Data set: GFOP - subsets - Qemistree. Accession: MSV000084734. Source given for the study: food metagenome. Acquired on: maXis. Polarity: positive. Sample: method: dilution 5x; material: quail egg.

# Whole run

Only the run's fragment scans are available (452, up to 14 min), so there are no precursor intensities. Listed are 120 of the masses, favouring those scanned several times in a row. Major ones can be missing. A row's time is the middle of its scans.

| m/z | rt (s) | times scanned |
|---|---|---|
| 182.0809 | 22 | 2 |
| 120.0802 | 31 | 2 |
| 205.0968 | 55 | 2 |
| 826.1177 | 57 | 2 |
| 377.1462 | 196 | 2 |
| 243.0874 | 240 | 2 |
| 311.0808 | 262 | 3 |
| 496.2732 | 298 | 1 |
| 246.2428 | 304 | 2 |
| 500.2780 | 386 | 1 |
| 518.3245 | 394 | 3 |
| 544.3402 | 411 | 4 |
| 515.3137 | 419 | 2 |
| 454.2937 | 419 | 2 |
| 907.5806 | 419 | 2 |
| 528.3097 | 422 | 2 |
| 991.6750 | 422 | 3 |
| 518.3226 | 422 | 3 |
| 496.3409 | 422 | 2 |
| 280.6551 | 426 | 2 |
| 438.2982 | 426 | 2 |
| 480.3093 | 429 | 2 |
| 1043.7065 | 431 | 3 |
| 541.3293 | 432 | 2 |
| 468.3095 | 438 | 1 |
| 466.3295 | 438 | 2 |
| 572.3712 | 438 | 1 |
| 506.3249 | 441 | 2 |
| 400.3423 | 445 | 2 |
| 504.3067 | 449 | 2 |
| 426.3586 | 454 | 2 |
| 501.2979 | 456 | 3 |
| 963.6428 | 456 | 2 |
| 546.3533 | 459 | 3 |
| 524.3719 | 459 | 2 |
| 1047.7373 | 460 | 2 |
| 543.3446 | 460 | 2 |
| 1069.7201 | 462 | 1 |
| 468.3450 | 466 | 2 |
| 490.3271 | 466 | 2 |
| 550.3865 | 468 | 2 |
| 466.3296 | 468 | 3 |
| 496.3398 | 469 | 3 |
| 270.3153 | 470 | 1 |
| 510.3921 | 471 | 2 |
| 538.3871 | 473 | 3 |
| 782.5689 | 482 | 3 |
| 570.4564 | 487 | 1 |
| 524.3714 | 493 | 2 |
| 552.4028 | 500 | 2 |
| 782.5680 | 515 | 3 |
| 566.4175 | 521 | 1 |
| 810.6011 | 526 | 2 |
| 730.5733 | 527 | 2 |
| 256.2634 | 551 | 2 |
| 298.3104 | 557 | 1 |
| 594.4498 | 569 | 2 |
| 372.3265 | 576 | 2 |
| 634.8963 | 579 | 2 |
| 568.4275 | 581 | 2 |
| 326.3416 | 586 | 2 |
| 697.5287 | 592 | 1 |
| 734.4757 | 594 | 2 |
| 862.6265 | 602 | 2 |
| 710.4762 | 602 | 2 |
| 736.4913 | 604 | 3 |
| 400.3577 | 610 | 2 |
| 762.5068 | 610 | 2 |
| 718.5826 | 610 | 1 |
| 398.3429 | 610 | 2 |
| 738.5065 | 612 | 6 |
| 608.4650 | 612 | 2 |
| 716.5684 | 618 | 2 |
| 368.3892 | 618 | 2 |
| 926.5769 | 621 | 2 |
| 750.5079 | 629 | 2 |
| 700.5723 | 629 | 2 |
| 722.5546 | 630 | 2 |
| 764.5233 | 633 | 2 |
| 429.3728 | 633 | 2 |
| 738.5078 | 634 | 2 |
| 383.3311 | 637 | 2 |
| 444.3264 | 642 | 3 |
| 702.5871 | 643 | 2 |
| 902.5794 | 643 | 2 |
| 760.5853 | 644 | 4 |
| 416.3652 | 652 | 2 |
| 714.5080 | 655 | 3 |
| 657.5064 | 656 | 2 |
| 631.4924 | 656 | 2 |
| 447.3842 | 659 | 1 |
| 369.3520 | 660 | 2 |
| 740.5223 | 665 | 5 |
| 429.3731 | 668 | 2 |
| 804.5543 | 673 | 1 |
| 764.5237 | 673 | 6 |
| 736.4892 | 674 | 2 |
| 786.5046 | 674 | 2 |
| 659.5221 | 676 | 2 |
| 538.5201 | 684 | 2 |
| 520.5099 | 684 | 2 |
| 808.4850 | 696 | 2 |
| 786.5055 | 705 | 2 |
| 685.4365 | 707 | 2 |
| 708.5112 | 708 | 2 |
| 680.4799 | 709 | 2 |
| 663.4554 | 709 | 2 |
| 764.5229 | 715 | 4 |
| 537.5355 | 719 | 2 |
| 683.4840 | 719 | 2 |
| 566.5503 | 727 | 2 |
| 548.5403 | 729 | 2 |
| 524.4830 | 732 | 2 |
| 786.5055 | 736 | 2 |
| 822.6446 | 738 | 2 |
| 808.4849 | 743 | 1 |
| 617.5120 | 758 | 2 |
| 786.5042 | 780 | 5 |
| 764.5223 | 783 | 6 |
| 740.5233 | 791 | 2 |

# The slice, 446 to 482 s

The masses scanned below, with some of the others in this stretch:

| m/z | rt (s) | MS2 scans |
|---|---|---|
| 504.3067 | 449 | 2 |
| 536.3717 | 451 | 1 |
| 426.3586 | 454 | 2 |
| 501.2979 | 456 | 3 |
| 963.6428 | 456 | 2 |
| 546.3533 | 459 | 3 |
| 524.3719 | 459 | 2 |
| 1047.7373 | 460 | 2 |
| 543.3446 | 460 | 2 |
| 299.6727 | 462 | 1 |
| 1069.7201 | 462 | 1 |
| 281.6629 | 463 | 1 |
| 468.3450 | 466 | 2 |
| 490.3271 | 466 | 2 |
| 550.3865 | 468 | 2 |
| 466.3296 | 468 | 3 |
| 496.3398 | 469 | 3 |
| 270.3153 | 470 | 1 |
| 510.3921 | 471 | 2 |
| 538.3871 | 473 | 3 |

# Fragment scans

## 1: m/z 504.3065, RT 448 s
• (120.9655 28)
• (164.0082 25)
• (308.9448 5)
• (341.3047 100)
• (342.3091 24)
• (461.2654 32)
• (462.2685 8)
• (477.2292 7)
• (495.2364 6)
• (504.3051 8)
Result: Probably LPE 18:0, C23H48NO7P, as [M+Na]+. This scan alone may not settle the call. Confidence 0.87.
Fragment ions:
164.0082 C2H8NNaO4P+
341.3047 C21H41O3+ (C2H7NNaO4P lost)
504.3051 C23H48NNaO7P+ (precursor)

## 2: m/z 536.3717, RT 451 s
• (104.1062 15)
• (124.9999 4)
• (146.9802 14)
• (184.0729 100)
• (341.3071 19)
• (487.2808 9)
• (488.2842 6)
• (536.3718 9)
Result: Tentatively the lipid LPC 19:1 (C27H54NO7P, [M+H]+). Confidence 0.52.
Fragment ions:
104.1062 C5H14NO+
124.9999 C2H6O4P+
184.0729 C5H15NO4P+
341.3071 C24H39N+•
536.3718 C27H55NO7P+ (precursor)

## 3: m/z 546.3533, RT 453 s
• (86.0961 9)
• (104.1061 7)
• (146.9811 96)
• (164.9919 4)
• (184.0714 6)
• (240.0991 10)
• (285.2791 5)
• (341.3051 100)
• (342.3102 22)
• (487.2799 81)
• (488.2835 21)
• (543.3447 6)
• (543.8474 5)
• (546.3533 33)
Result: Probably LPC 18:0, C26H54NO7P, as [M+Na]+. Confidence 0.76.
Fragment ions:
86.0961 C5H12N+
104.1061 C5H14NO+
146.9811 C2H5NaO4P+
164.9919 C2H7NaO5P+
285.2791 C18H37O2+
341.3051 C21H41O3+
487.2799 C23H45NaO7P+ (C3H9N lost)

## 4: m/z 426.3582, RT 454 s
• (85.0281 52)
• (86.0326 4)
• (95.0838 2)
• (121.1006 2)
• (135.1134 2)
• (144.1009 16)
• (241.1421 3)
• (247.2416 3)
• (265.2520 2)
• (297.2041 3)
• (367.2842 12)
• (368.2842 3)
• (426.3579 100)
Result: [M+H]+ of CAR 18:1, C25H47NO4 (rule-based lipid annotation).
Fragment ions:
85.0281 C4H5O2+
121.1006 C9H13+
144.1009 C7H14NO2+
241.1421 C13H21O4+ (C12H27N lost)
247.2416 C18H31+ (C7H17NO4 lost)
265.2520 C18H33O+ (C7H15NO3 lost)
297.2041 C17H29O4+ (C8H19N lost)
367.2842 C22H39O4+ (C3H9N lost)
426.3579 C25H48NO4+ (precursor)

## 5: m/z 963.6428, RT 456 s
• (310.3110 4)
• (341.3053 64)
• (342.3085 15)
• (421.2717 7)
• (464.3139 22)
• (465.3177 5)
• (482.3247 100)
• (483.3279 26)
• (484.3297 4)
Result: The ion is C46H97N2O14P2+. Confidence 0.95.
Fragment ions:
310.3110 C20H40NO+

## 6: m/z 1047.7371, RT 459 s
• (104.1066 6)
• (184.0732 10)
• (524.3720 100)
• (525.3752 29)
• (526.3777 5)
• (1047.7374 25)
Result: Appears at about the same time as scan 3, and the two masses fit one molecule, C26H54NO7P, as [M+Na]+ there and [2M+H]+ here. So this ion is probably C52H109N2O14P2+.

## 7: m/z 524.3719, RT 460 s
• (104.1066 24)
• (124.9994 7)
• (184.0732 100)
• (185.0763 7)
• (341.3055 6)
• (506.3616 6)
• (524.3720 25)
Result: Elutes with scan 3, and together they fit one molecule, C26H54NO7P, as [M+Na]+ there and [M+H]+ here. Fragments are those of a lysophosphatidylcholine. Mass fits LPC 18:0, C26H54NO7P, as [M+H]+. The spectrum gives chain length, not branching or attachment site.
Fragment ions:
104.1066 C5H14NO+
124.9994 C2H6O4P+
184.0732 C5H15NO4P+
341.3055 C21H41O3+ (C5H14NO4P lost)
524.3720 C26H55NO7P+ (precursor)

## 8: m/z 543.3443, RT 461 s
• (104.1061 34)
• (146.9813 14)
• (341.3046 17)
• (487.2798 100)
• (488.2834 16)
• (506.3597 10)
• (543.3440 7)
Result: Neutral losses: C4H8 to 487.2798. Low-mass fragments fit 104.1061 C5H14NO+. Commonly read as 104.1061 (choline), though other structures fit.

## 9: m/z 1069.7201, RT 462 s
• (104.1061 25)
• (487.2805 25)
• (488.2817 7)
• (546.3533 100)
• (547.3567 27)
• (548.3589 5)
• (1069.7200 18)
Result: Comes out with scan 3, and the two masses fit one molecule, C26H54NO7P, as [M+Na]+ there and [2M+Na]+ here. That would make the ion C52H108N2NaO14P2+.

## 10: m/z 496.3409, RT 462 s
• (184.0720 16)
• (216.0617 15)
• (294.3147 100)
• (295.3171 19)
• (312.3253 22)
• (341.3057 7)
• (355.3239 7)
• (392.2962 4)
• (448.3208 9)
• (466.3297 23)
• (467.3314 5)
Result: The ion is C24H51NO7P+. Confidence 0.96. Class: Glycerophospholipids.
Fragment ions:
184.0720 C5H15NO4P+
216.0617 C5H15NO6P+
294.3147 C20H40N+
312.3253 C20H42NO+ (C4H9O6P lost)
466.3297 C23H49NO6P+ (CH2O lost)

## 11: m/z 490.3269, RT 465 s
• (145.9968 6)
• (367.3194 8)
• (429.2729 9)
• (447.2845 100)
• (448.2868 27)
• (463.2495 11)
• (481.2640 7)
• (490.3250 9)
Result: Probably LPE O-18:0, C23H50NO6P, as [M+Na]+. Another ion of the same compound would help confirm this. Confidence 0.78.
Fragment ions:
145.9968 C2H6NNaO3P+
429.2729 C21H43NaO5P+ (C2H7NO lost)
447.2845 C21H45NaO6P+ (C2H5N lost)
490.3250 C23H50NNaO6P+ (precursor)

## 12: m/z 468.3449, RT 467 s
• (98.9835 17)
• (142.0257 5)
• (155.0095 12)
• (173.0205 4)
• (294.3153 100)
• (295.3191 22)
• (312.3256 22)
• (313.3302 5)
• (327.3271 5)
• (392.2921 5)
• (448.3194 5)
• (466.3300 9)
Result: Elutes with scan 11, and together they fit one molecule, C23H50NO6P, as [M+Na]+ there and [M+H]+ here. Probably LPE O-18:0, C23H50NO6P, as [M+H]+. Confidence 0.88.
Fragment ions:
98.9835 H4O4P+
142.0257 C2H9NO4P+
155.0095 C3H8O5P+
173.0205 C3H10O6P+
294.3153 C20H40N+
312.3256 C20H42NO+ (C3H9O5P lost)
392.2921 C20H43NO4P+ (C3H8O2 lost)

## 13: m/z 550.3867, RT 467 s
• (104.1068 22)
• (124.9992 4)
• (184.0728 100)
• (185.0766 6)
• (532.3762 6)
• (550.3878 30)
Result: lysophosphatidylcholine; LPC 20:1; C28H56NO7P; [M+H]+.
Fragment ions:
104.1068 C5H14NO+
124.9992 C2H6O4P+
184.0728 C5H15NO4P+
532.3762 C28H55NO6P+ (H2O lost)
550.3878 C28H57NO7P+ (precursor)

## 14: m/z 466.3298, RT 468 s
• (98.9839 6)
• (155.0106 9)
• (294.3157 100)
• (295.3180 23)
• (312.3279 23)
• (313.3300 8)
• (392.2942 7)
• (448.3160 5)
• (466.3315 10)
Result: Tentatively the lipid LPE O-18:1 (C23H48NO6P, [M+H]+). Another ion of the same compound would help confirm this. Confidence 0.53.
Fragment ions:
98.9839 H4O4P+
155.0106 C3H8O5P+
294.3157 C20H40N+ (C3H9O6P lost)
448.3160 C23H47NO5P+ (H2O lost)
466.3315 C23H49NO6P+ (precursor)

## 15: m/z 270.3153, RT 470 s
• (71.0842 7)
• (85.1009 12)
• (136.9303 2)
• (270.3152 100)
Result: The ion is C18H40N+. This scan alone may not settle the call. Confidence 0.98.
Fragment ions:
85.1009 C6H13+ (C12H27N lost)
270.3152 C18H40N+ (precursor)

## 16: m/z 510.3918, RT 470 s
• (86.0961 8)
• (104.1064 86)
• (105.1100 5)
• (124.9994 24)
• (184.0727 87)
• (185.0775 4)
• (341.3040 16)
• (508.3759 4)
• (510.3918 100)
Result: Lipid LPC O-18:0 (C26H56NO6P, [M+H]+), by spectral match.
Fragment ions:
86.0961 C5H12N+
104.1064 C5H14NO+
124.9994 C2H6O4P+
184.0727 C5H15NO4P+
510.3918 C26H57NO6P+ (precursor)

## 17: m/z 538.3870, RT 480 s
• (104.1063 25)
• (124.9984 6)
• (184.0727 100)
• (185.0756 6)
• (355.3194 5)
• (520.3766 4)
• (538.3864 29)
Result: Fragments are those of a lysophosphatidylcholine. Mass fits LPC 19:0, C27H56NO7P, as [M+H]+.
Fragment ions:
104.1063 C5H14NO+
184.0727 C5H15NO4P+
355.3194 C22H43O3+ (C5H14NO4P lost)
520.3766 C27H55NO6P+ (H2O lost)
538.3864 C27H57NO7P+ (precursor)

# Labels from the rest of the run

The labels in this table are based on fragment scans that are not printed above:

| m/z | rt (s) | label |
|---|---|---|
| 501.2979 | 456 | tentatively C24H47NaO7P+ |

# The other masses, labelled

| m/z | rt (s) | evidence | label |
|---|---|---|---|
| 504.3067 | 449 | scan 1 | likely LPE 18:0, C23H48NO7P [M+Na]+ |
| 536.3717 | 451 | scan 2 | tentatively LPC 19:1, C27H54NO7P [M+H]+ |
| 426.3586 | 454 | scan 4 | CAR 18:1, C25H47NO4 [M+H]+ |
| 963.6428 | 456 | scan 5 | C46H97N2O14P2+ |
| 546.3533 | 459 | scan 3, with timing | probably [M+Na]+ of the molecule that gives 524.3719 (LPC 18:0) |
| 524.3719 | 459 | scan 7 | LPC 18:0, C26H54NO7P [M+H]+ |
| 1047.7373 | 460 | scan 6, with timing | probably [2M+H]+ of the molecule that gives 524.3719 (LPC 18:0) |
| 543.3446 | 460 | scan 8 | unlabelled |
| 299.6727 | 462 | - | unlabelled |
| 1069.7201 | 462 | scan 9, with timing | probably [2M+Na]+ of the molecule that gives 524.3719 (LPC 18:0) |
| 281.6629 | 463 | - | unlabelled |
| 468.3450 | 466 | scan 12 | likely LPE O-18:0, C23H50NO6P [M+H]+ |
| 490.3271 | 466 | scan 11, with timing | probably [M+Na]+ of the molecule that gives 468.3450 (likely LPE O-18:0) |
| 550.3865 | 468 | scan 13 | LPC 20:1, C28H56NO7P [M+H]+ |
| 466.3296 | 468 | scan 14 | tentatively LPE O-18:1, C23H48NO6P [M+H]+ |
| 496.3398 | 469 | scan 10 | C24H51NO7P+ |
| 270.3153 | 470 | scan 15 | probably C18H40N+ |
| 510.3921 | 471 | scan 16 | putatively LPC O-18:0, C26H56NO6P [M+H]+ |
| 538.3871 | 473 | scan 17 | LPC 19:0, C27H56NO7P [M+H]+ |

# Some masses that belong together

- At 459 s, 4 masses probably come from one molecule, LPC 18:0 (C26H54NO7P): 524.3719 [M+H]+, 546.3533 [M+Na]+, 1047.7373 [2M+H]+ and 1069.7201 [2M+Na]+.
- At 466 s, 2 masses probably come from one molecule, likely LPE O-18:0 (C23H50NO6P): 468.3450 [M+H]+ and 490.3271 [M+Na]+.